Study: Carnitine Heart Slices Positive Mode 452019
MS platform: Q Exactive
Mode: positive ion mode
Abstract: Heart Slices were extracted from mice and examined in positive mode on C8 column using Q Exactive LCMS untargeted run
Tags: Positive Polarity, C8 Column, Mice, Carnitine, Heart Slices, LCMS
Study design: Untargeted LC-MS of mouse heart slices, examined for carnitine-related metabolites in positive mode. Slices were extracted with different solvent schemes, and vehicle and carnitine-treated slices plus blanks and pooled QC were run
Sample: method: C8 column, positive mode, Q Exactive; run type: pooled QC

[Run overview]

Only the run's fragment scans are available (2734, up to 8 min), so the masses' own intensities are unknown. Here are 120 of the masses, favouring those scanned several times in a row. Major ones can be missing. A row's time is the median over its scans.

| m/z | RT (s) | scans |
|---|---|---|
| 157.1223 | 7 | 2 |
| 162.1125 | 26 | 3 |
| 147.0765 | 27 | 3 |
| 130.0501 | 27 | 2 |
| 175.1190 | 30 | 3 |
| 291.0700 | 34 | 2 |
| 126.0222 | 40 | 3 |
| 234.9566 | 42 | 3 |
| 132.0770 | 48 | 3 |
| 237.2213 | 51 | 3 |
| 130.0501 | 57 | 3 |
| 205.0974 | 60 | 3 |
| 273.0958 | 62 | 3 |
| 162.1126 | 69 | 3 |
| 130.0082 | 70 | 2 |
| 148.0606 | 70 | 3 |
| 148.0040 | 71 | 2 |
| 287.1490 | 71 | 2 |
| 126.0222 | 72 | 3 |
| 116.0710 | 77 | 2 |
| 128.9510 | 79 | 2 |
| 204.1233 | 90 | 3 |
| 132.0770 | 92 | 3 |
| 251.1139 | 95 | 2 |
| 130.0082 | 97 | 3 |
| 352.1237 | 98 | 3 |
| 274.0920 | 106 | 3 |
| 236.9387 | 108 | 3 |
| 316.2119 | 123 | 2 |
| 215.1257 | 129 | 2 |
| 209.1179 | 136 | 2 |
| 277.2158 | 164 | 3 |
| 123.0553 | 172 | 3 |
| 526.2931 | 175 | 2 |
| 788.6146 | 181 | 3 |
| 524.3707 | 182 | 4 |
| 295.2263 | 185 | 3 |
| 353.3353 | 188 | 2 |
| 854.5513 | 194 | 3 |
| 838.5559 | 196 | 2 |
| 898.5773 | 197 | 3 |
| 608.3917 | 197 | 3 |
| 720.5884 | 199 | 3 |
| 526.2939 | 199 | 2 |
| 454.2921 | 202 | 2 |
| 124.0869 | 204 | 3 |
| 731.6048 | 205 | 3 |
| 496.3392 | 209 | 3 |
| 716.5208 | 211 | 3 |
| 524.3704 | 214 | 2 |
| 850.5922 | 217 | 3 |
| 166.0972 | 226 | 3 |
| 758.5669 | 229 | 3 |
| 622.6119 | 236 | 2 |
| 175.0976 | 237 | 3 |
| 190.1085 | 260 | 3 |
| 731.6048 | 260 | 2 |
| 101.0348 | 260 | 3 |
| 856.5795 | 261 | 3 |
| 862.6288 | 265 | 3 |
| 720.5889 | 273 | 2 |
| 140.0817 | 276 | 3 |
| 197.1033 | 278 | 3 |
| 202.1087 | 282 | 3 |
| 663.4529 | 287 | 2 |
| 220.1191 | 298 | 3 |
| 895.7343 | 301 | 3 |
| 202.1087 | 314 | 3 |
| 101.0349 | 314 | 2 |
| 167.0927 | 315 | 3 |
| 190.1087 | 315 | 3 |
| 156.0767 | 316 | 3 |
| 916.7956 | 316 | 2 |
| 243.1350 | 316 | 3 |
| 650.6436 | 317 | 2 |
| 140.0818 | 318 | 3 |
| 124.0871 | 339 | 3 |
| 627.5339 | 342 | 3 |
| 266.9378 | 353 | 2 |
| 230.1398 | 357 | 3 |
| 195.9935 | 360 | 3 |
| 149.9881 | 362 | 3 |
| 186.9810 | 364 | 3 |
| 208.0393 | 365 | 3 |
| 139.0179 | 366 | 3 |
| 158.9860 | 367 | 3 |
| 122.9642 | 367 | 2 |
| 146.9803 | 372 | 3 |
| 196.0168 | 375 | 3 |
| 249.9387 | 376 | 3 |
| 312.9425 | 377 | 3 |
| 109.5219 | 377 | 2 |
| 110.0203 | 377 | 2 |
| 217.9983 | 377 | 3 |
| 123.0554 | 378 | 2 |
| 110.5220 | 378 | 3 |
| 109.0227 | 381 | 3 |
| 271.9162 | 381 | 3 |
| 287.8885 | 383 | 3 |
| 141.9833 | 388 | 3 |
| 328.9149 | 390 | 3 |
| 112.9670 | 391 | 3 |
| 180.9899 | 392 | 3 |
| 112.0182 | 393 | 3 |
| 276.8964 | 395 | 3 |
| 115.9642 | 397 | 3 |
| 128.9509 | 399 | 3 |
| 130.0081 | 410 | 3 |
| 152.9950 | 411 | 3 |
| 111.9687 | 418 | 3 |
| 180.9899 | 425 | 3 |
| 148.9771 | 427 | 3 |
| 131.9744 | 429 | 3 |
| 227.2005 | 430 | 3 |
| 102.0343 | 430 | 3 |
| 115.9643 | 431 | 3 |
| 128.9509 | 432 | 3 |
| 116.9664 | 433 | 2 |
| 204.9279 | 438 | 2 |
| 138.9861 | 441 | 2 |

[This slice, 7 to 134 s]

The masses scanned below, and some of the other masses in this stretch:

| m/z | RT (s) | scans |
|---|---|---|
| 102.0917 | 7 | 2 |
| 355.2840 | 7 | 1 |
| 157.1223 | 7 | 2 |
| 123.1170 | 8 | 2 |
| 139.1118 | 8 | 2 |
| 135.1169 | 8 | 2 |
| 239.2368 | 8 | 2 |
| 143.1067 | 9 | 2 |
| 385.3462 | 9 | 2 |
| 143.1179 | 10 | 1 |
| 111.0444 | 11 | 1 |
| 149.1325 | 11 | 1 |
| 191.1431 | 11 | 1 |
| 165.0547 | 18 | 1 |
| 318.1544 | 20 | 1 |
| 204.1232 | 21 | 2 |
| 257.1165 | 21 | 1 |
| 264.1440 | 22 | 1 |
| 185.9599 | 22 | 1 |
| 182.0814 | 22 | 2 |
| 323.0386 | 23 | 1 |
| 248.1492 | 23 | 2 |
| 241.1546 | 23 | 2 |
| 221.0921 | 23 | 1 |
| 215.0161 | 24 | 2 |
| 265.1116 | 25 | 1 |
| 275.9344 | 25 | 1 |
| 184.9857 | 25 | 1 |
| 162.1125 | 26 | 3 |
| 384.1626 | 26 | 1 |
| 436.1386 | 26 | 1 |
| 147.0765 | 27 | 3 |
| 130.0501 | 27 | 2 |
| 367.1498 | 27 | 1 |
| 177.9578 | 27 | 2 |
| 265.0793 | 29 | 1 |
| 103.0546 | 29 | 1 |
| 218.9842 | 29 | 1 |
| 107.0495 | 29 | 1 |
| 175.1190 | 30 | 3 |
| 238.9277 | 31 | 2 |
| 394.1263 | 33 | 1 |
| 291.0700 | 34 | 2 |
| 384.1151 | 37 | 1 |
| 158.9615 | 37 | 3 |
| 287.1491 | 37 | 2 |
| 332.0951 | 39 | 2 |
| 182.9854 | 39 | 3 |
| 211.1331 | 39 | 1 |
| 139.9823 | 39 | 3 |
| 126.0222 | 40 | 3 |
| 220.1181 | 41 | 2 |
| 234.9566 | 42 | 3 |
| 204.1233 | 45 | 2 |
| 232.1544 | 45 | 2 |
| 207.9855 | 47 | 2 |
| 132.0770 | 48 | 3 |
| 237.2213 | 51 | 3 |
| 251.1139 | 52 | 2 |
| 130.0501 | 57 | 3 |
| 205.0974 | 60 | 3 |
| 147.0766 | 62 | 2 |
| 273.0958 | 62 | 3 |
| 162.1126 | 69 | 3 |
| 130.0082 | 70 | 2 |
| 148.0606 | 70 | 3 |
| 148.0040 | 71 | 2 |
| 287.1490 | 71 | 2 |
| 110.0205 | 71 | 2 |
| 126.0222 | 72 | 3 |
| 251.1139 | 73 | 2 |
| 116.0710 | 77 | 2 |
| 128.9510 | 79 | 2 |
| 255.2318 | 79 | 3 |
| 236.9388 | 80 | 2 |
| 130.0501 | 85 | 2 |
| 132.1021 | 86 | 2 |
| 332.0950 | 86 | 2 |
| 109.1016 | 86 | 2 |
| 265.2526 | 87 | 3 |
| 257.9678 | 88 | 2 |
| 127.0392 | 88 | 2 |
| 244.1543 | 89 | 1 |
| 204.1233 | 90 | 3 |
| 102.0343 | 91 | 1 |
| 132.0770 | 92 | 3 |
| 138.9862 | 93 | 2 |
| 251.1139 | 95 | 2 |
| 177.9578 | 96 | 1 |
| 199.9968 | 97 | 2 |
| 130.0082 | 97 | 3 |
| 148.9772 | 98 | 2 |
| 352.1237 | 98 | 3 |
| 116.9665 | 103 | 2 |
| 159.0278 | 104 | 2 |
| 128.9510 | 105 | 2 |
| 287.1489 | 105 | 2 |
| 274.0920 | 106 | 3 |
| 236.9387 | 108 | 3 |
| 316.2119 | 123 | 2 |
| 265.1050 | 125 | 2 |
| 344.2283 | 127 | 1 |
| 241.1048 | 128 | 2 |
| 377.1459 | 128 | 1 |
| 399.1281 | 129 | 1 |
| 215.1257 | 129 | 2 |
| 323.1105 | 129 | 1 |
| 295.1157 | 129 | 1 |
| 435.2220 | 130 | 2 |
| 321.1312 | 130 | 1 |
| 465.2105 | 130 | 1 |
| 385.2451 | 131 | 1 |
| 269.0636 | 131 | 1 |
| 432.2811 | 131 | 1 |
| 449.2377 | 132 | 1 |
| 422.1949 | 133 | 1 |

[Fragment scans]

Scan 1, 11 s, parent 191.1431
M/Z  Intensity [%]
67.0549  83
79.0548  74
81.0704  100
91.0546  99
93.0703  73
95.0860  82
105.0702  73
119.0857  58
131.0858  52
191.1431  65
Ion formula C13H19O+; adduct and structure open.
Annotated peaks: m/z 67.0549 C5H7+; m/z 79.0548 C6H7+; m/z 81.0704 C6H9+; m/z 91.0546 C7H7+; m/z 93.0703 C7H9+ loss of C6H10O; m/z 95.0860 C7H11+ loss of C6H8O; m/z 105.0702 C8H9+ loss of C5H10O; m/z 119.0857 C9H11+ loss of C4H8O; m/z 131.0858 C10H11+ loss of C3H8O; m/z 191.1431 precursor

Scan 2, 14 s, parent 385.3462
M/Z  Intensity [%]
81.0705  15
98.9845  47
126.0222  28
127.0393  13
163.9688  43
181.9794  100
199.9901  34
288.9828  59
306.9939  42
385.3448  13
Likely formula C27H44O ([M+H]+, ion C27H45O+). Much of the strong signal is not assigned to this ion.

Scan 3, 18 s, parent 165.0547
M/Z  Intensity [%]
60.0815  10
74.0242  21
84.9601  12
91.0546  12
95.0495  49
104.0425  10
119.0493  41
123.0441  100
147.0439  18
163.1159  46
Ion formula C9H9O3+; adduct and structure open.
Annotated peaks: m/z 91.0546 C7H7+ loss of C2H2O3; m/z 95.0495 C6H7O+ loss of C3H2O2; m/z 119.0493 C8H7O+ loss of CH2O2; m/z 123.0441 C7H7O2+ loss of C2H2O; m/z 147.0439 C9H7O2+ loss of H2O

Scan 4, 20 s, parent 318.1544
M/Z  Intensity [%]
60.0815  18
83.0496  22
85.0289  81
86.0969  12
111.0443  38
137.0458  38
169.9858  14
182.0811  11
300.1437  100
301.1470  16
Best ion formula, uncertain: C14H24NO7+.
Annotated peaks: m/z 60.0815 C3H10N+; m/z 83.0496 C5H7O+; m/z 85.0289 C4H5O2+; m/z 86.0969 C5H12N+; m/z 111.0443 C6H7O2+; m/z 137.0458 C4H9O5+; m/z 182.0811 C9H12NO3+; m/z 300.1437 C14H22NO6+ loss of H2O

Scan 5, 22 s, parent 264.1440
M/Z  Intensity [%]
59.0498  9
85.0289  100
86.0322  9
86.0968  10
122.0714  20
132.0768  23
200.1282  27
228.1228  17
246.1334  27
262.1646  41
acylcarnitine; CAR 4:0;O2; C11H21NO6; [M+H]+.
Annotated peaks: m/z 59.0498 C3H7O+; m/z 85.0289 C4H5O2+; m/z 86.0968 C5H12N+; m/z 200.1282 C10H18NO3+ loss of CH2O2 + H2O; m/z 228.1228 C11H18NO4+ loss of 2 H2O; m/z 246.1334 C11H20NO5+ loss of H2O

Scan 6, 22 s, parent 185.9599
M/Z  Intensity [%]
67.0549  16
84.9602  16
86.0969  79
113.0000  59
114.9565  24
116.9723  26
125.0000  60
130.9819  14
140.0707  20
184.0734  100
Reads as inorganic or metal-containing ion. This scan alone may not settle the call.

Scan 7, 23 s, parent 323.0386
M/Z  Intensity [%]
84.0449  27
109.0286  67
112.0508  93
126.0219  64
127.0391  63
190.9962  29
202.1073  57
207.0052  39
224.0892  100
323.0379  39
Losses from the precursor: C5H8O4 to 190.9962. Low-mass fragments fit 112.0508 C4H6N3O+, 109.0286 C6H5O2+, 84.0449 C4H6NO+. Formula: undetermined. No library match.

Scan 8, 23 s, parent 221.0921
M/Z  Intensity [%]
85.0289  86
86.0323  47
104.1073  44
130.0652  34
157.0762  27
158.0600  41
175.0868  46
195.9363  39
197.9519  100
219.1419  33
Ion formula C11H13N2O3+; adduct and structure open. This scan alone may not settle the call.
Annotated peaks: m/z 85.0289 C4H5O2+; m/z 130.0652 C9H8N+ loss of C2H5NO3; m/z 157.0762 C10H9N2+ loss of CH2O2 + H2O; m/z 158.0600 C10H8NO+ loss of CH5NO2; m/z 175.0868 C10H11N2O+ loss of CH2O2

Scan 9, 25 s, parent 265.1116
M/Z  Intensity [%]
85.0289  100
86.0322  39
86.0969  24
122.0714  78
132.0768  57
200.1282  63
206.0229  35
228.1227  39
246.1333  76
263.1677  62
Ion formula C12H17N4OS+; adduct and structure open. Much of the strong signal is not assigned to this ion.

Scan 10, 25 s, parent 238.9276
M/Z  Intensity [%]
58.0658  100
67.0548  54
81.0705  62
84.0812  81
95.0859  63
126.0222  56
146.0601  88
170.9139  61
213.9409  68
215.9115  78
Reads as inorganic or metal-containing ion. This scan alone may not settle the call.

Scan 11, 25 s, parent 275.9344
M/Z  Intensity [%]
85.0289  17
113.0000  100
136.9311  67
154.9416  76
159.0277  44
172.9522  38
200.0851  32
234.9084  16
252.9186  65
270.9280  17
Formula: undetermined. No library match.

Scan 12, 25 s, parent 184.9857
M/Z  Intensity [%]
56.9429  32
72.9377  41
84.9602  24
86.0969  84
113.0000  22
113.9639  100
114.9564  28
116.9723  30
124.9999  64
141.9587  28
Reads as inorganic or metal-containing ion. This scan alone may not settle the call.

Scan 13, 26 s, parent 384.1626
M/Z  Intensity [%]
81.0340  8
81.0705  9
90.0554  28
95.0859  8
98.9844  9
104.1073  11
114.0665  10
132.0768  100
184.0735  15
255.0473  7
Low-mass fragments fit 114.0665 C4H8N3O+, 104.1073 C5H14NO+, 95.0859 C7H11+, 90.0554 C3H8NO2+, 81.0705 C6H9+, 81.0340 C5H5O+. Formula: undetermined. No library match.

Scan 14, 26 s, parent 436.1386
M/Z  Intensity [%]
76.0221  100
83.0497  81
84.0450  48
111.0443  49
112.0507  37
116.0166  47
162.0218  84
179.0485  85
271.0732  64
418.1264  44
Likely formula C16H25N3O9S ([M+H]+, ion C16H26N3O9S+). Class: Carboxylic acids and derivatives.
Annotated peaks: m/z 76.0221 C2H6NS+; m/z 83.0497 C5H7O+; m/z 84.0450 C4H6NO+; m/z 111.0443 C6H7O2+; m/z 112.0507 C4H6N3O+; m/z 116.0166 C4H6NOS+; m/z 162.0218 C5H8NO3S+; m/z 179.0485 C5H11N2O3S+

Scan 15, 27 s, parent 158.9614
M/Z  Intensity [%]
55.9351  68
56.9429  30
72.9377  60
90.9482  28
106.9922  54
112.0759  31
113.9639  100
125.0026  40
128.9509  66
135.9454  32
Reads as salt cluster ion.

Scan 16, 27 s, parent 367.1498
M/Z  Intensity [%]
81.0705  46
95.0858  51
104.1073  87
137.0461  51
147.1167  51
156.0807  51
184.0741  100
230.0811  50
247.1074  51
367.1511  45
Low-mass fragments fit 156.0807 C11H10N+, 147.1167 C11H15+, 137.0461 C5H5N4O+, 104.1073 C5H14NO+, 95.0858 C7H11+, 81.0705 C6H9+. Candidate ion formulas, none certain: C17H23N2O7+ 0.49. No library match.

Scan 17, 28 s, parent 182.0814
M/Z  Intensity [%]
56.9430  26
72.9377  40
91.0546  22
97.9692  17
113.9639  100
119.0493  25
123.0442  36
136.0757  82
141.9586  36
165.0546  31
Ion formula C9H12NO3+; adduct and structure open. Much of the strong signal is not assigned to this ion.

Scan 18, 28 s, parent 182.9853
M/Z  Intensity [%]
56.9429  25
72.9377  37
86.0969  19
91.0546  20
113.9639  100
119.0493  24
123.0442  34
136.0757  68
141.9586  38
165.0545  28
Reads as inorganic or metal-containing ion.

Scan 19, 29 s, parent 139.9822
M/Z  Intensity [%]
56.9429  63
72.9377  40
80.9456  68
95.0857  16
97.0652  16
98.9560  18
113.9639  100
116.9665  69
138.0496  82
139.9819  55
Reads as inorganic or metal-containing ion.

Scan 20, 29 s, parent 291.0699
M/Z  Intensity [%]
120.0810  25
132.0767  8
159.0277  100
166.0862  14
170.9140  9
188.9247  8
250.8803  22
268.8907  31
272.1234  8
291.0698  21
[M+Na]+ of C10H12N4O5, probably Inosine, O=c1nc[nH]c2c1ncn2C1OC(CO)C(O)C1O. Class: Purine nucleosides.
Annotated peaks: m/z 120.0810 C8H10N+; m/z 132.0767 C4H10N3O2+; m/z 159.0277 C5H4N4NaO+; m/z 166.0862 C9H12NO2+; m/z 291.0698 precursor
Chance of each structure for C10H12N4O5 [M+Na]+: Inosine, O=c1nc[nH]c2c1ncn2C1OC(CO)C(O)C1O 80%; not listed 20%

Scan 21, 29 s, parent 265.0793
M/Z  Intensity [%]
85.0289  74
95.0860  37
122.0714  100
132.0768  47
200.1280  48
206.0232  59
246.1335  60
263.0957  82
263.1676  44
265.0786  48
Likely formula C10H14N2O5 ([M+Na]+, ion C10H14N2NaO5+).
Annotated peaks: m/z 85.0289 C4H5O2+; m/z 95.0860 C7H11+; m/z 265.0786 precursor
Chance of each structure for C10H14N2O5 [M+Na]+: Thymidine, Cc1cn(C2CC(O)C(CO)O2)c(=O)[nH]c1=O 15%; not listed 85%

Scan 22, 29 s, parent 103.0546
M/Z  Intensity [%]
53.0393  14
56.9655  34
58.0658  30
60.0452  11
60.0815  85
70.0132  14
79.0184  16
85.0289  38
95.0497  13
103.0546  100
Best ion formula, uncertain: C8H7+. This spectrum alone may not be enough to confirm it. Much of the strong signal is not assigned to this ion.

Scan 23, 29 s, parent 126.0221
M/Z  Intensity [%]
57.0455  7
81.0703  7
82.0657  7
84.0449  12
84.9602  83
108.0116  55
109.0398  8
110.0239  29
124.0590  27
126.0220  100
Ion formula C2H8NO3S+; adduct and structure open.

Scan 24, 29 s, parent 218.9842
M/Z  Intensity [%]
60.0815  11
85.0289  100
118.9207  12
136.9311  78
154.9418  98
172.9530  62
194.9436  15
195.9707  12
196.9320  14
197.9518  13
Reads as inorganic or metal-containing ion. This scan alone may not settle the call.

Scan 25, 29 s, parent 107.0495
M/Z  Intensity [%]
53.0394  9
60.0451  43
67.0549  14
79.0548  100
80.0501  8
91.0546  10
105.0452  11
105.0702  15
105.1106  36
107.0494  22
Ion formula C7H7O+; adduct and structure open. May be an in-source fragment.
Annotated peaks: m/z 53.0394 C4H5+ loss of C3H2O; m/z 79.0548 C6H7+ loss of CO; m/z 107.0494 precursor

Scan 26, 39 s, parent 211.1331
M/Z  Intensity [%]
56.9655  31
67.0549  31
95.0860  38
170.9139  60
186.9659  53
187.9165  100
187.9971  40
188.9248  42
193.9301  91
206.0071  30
Low-mass fragments fit 95.0860 C7H11+, 67.0549 C5H7+. Formula: undetermined. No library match.

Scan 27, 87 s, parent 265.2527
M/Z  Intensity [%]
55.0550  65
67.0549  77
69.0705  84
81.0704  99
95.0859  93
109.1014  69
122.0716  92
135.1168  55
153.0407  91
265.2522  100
Ion formula C18H33O+; adduct and structure open.
Annotated peaks: m/z 55.0550 C4H7+; m/z 67.0549 C5H7+; m/z 69.0705 C5H9+; m/z 81.0704 C6H9+; m/z 95.0859 C7H11+; m/z 109.1014 C8H13+; m/z 135.1168 C10H15+; m/z 265.2522 precursor

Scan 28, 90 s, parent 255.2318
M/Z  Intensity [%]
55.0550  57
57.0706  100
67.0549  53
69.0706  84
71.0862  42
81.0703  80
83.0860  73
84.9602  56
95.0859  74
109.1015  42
Ion formula C16H31O2+; adduct and structure open.
Annotated peaks: m/z 55.0550 C4H7+; m/z 57.0706 C4H9+; m/z 67.0549 C5H7+; m/z 69.0706 C5H9+; m/z 71.0862 C5H11+; m/z 81.0703 C6H9+; m/z 83.0860 C6H11+; m/z 95.0859 C7H11+; m/z 109.1015 C8H13+

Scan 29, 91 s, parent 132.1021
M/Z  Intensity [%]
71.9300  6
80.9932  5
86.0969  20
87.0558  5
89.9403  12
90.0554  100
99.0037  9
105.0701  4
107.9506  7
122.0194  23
Likely formula C6H13NO2 ([M+H]+, ion C6H14NO2+). Class: Carboxylic acids and derivatives.
Annotated peaks: m/z 86.0969 C5H12N+ loss of CH2O2; m/z 90.0554 C3H8NO2+ loss of C3H6
Chance of each structure for C6H13NO2 [M+H]+: Leucine, CC(C)CC(N)C(=O)O 11%; 2-(propan-2-ylamino)propanoic acid, CC(C)NC(C)C(=O)O 3%; not listed 86%

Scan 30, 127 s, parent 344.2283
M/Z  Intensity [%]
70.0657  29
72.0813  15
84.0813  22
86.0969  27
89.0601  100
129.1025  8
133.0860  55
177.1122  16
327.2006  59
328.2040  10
Ion formula C14H34NO8+; adduct and structure open. Class: Organooxygen compounds.
Annotated peaks: m/z 89.0601 C4H9O2+; m/z 133.0860 C6H13O3+; m/z 177.1122 C8H17O4+

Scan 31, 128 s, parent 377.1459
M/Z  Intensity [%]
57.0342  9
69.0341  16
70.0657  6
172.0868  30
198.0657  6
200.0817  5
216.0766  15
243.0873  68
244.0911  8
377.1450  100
Riboflavin, C17H20N4O6, [M+H]+, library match (level 2). SMILES Cc1cc2nc3c(=O)[nH]c(=O)nc-3n(CC(O)C(O)C(O)CO)c2cc1C. Compound class: Organoheterocyclic compounds / Pteridines and derivatives.
Annotated peaks: m/z 57.0342 C3H5O+; m/z 69.0341 C4H5O+; m/z 172.0868 C10H10N3+; m/z 200.0817 C11H10N3O+; m/z 216.0766 C11H10N3O2+; m/z 377.1450 precursor

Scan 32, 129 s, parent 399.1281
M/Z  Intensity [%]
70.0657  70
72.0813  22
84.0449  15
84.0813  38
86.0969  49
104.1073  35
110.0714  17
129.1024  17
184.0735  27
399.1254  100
Elutes with scan 31, and together they fit one molecule, C17H20N4O6, as [M+H]+ there and [M+Na]+ here. From this scan alone: Low-mass fragments fit 110.0714 C5H8N3+, 104.1073 C5H14NO+, 86.0969 C5H12N+, 84.0813 C5H10N+, 84.0449 C4H6NO+, 72.0813 C4H10N+, 70.0657 C4H8N+. Formula: undetermined. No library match.

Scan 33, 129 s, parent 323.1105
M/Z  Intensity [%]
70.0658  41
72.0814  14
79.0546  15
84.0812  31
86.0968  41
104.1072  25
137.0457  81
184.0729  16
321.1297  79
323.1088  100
Low-mass fragments fit 104.1072 C5H14NO+, 86.0968 C5H12N+, 84.0812 C5H10N+, 79.0546 C6H7+, 72.0814 C4H10N+, 70.0658 C4H8N+. Formula: undetermined. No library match.

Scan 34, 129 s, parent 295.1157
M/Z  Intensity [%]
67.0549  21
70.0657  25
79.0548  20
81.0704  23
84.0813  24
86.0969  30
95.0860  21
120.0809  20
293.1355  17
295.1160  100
Low-mass fragments fit 120.0809 C8H10N+, 95.0860 C7H11+, 86.0969 C5H12N+, 84.0813 C5H10N+, 81.0704 C6H9+, 79.0548 C6H7+, 70.0657 C4H8N+, 67.0549 C5H7+. Formula: undetermined. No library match.

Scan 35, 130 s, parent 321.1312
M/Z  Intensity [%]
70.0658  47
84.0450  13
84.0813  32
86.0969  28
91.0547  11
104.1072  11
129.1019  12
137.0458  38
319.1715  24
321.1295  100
Low-mass fragments fit 104.1072 C5H14NO+, 91.0547 C7H7+, 86.0969 C5H12N+, 84.0813 C5H10N+, 84.0450 C4H6NO+, 70.0658 C4H8N+. Formula: undetermined. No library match.

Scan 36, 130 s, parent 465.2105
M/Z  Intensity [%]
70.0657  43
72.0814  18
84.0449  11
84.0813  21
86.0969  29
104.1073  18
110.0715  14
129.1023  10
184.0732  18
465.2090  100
Low-mass fragments fit 110.0715 C5H8N3+, 104.1073 C5H14NO+, 86.0969 C5H12N+, 84.0813 C5H10N+, 84.0449 C4H6NO+, 72.0814 C4H10N+, 70.0657 C4H8N+. Formula: undetermined. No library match.

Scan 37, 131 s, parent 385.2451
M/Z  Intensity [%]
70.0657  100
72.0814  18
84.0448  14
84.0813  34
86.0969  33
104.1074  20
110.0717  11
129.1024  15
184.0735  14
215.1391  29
Best ion formula, uncertain: C18H33N4O5+. This scan alone may not settle the call.
Annotated peaks: m/z 70.0657 C4H8N+; m/z 72.0814 C4H10N+; m/z 84.0448 C4H6NO+; m/z 84.0813 C5H10N+; m/z 86.0969 C5H12N+; m/z 104.1074 C5H14NO+; m/z 110.0717 C5H8N3+; m/z 129.1024 C6H13N2O+; m/z 215.1391 C10H19N2O3+
Chance of each structure for C18H32N4O5 [M+H]+: CC(C)CC(N)C(=O)NCC(=O)N1CCCC1C(=O)NC(C(=O)O)C(C)C (in silico) 7%; CCC(C)C(N)C(=O)NCC(=O)N1CCCC1C(=O)NC(C(=O)O)C(C)C (in silico) 5%; not listed 88%

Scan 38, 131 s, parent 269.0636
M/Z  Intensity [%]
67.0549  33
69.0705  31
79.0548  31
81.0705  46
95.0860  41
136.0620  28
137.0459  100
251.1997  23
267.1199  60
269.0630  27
Low-mass fragments fit 136.0620 C5H6N5+, 81.0705 C6H9+, 79.0548 C6H7+, 69.0705 C5H9+, 67.0549 C5H7+. Formula: undetermined. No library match.

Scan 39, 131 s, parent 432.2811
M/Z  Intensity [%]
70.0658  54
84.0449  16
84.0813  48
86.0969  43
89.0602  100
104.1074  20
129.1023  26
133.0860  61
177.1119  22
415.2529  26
Ion formula C18H42NO10+; adduct and structure open. Class: Organooxygen compounds. This scan alone may not settle the call.
Annotated peaks: m/z 89.0602 C4H9O2+; m/z 133.0860 C6H13O3+; m/z 177.1119 C8H17O4+

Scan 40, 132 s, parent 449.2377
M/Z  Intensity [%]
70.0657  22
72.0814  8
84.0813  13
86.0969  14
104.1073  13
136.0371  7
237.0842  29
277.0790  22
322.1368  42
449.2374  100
Low-mass fragments fit 104.1073 C5H14NO+, 86.0969 C5H12N+, 84.0813 C5H10N+, 72.0814 C4H10N+, 70.0657 C4H8N+. Formula: undetermined. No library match.

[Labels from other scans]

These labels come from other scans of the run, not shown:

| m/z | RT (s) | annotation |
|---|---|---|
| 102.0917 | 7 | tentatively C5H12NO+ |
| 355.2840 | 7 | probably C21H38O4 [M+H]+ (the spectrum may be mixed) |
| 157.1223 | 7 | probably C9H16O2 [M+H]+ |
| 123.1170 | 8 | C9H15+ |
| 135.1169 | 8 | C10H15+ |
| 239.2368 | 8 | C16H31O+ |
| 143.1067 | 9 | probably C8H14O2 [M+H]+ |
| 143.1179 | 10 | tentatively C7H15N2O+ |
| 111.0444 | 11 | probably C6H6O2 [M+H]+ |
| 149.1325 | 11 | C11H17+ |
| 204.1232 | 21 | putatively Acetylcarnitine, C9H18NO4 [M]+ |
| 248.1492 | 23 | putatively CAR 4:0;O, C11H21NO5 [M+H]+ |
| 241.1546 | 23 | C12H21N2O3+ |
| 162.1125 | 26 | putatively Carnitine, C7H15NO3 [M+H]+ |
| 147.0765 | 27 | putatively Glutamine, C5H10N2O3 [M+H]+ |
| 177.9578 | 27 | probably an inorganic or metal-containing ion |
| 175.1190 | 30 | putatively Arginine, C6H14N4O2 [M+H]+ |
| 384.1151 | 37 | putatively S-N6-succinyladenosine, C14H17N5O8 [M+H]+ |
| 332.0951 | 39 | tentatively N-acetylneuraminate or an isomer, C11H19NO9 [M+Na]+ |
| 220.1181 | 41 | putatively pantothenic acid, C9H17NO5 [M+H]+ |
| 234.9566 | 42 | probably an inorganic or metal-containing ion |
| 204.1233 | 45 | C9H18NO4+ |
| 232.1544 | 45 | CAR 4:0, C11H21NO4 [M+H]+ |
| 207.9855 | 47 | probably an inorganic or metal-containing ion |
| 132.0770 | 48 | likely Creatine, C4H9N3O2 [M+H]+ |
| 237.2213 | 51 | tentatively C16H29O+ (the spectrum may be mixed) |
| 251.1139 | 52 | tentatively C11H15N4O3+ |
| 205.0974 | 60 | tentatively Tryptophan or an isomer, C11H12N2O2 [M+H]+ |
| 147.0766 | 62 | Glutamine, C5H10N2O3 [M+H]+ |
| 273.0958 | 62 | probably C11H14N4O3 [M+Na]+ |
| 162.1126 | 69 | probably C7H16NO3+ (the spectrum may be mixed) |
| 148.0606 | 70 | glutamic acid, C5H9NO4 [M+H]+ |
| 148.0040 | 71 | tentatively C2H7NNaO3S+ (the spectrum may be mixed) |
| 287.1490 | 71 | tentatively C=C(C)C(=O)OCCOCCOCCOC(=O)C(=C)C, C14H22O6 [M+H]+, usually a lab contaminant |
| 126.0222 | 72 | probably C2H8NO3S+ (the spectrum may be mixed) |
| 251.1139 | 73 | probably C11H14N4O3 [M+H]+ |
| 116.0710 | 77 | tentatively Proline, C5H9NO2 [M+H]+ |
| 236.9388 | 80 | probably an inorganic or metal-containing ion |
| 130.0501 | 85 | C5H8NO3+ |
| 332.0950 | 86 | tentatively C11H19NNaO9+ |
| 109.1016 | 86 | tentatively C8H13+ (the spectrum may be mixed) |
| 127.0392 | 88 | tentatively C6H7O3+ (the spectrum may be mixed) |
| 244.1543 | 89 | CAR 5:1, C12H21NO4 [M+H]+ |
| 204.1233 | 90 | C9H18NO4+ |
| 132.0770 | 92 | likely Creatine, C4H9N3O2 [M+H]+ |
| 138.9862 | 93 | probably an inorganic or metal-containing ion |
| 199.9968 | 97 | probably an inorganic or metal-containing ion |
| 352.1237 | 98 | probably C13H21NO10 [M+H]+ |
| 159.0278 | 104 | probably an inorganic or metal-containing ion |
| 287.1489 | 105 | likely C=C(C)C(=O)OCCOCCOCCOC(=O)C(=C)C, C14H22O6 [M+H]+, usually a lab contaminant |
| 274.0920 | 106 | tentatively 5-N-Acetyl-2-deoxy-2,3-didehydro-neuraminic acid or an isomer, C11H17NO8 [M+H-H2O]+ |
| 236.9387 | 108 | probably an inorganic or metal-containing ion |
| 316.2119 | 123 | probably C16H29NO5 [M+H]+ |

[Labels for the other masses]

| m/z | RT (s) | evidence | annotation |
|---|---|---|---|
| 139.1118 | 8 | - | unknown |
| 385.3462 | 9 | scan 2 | probably C27H44O [M+H]+ (the spectrum may be mixed) |
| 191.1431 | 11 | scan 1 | C13H19O+ |
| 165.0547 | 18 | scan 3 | C9H9O3+ |
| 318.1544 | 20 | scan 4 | tentatively C14H24NO7+ |
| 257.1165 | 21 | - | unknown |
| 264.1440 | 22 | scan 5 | CAR 4:0;O2, C11H21NO6 [M+H]+ |
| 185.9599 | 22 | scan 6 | probably an inorganic or metal-containing ion |
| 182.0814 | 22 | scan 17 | probably C9H12NO3+ (the spectrum may be mixed) |
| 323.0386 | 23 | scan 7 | unknown |
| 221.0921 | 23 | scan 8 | probably C11H13N2O3+ |
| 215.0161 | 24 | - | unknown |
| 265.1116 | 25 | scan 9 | probably C12H17N4OS+ (the spectrum may be mixed) |
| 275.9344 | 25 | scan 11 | unknown |
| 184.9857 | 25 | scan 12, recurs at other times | probably an inorganic or metal-containing ion (perhaps background, or a peak's tail) |
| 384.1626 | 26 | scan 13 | unknown |
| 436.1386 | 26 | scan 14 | probably C16H25N3O9S [M+H]+ |
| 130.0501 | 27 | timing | probably [M+H-NH3]+ of the molecule that gives 147.0765 (putatively Glutamine) |
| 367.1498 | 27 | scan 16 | unknown |
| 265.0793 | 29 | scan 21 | probably C10H14N2O5 [M+Na]+ |
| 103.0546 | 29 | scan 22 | tentatively C8H7+ (the spectrum may be mixed) |
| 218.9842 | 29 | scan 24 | probably an inorganic or metal-containing ion |
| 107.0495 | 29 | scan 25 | probably C7H7O+ |
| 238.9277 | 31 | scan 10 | probably an inorganic or metal-containing ion |
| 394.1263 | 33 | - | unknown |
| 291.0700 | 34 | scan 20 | likely Inosine, C10H12N4O5 [M+Na]+ |
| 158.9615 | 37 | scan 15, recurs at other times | probably a salt cluster ion (perhaps background, or a peak's tail) |
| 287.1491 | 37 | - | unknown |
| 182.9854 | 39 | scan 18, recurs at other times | probably an inorganic or metal-containing ion (perhaps background, or a peak's tail) |
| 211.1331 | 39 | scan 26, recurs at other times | unknown (perhaps background, or a peak's tail) |
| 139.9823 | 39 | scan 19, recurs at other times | probably an inorganic or metal-containing ion (perhaps background, or a peak's tail) |
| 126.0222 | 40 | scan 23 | probably C2H8NO3S+ |
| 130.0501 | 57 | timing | probably [M+H-NH3]+ of the molecule that gives 147.0766 (Glutamine) |
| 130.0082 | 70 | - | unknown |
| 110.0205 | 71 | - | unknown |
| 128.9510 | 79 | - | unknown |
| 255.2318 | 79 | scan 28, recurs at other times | C16H31O2+ (perhaps background, or a peak's tail) |
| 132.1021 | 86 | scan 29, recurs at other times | probably C6H13NO2 [M+H]+ (perhaps background, or a peak's tail) |
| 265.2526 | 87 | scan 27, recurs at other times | C18H33O+ (perhaps background, or a peak's tail) |
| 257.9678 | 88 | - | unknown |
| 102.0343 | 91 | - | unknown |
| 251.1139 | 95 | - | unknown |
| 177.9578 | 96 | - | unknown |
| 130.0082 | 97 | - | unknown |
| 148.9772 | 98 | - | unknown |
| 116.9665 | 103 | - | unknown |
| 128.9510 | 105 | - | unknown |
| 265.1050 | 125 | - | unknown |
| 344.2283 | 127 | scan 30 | C14H34NO8+ |
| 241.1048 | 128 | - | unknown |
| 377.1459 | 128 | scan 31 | putatively Riboflavin, C17H20N4O6 [M+H]+ |
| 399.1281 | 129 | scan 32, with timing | probably [M+Na]+ of the molecule that gives 377.1459 (putatively Riboflavin) |
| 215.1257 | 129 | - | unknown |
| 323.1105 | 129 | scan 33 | unknown |
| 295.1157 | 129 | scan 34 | unknown |
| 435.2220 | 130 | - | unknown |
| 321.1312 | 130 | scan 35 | unknown |
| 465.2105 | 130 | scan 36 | unknown |
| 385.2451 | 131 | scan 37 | tentatively C18H33N4O5+ |
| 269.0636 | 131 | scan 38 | unknown |
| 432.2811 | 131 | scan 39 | probably C18H42NO10+ |
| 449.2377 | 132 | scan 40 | unknown |
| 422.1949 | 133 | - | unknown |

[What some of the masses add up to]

- At 27 s, 2 masses probably come from one molecule, putatively Glutamine (C5H10N2O3): 147.0765 [M+H]+ and 130.0501 [M+H-NH3]+.
- At 62 s, 2 masses probably come from one molecule, Glutamine (C5H10N2O3): 147.0766 [M+H]+ and 130.0501 [M+H-NH3]+.
- At 128 s, 2 masses probably come from one molecule, putatively Riboflavin (C17H20N4O6): 377.1459 [M+H]+ and 399.1281 [M+Na]+.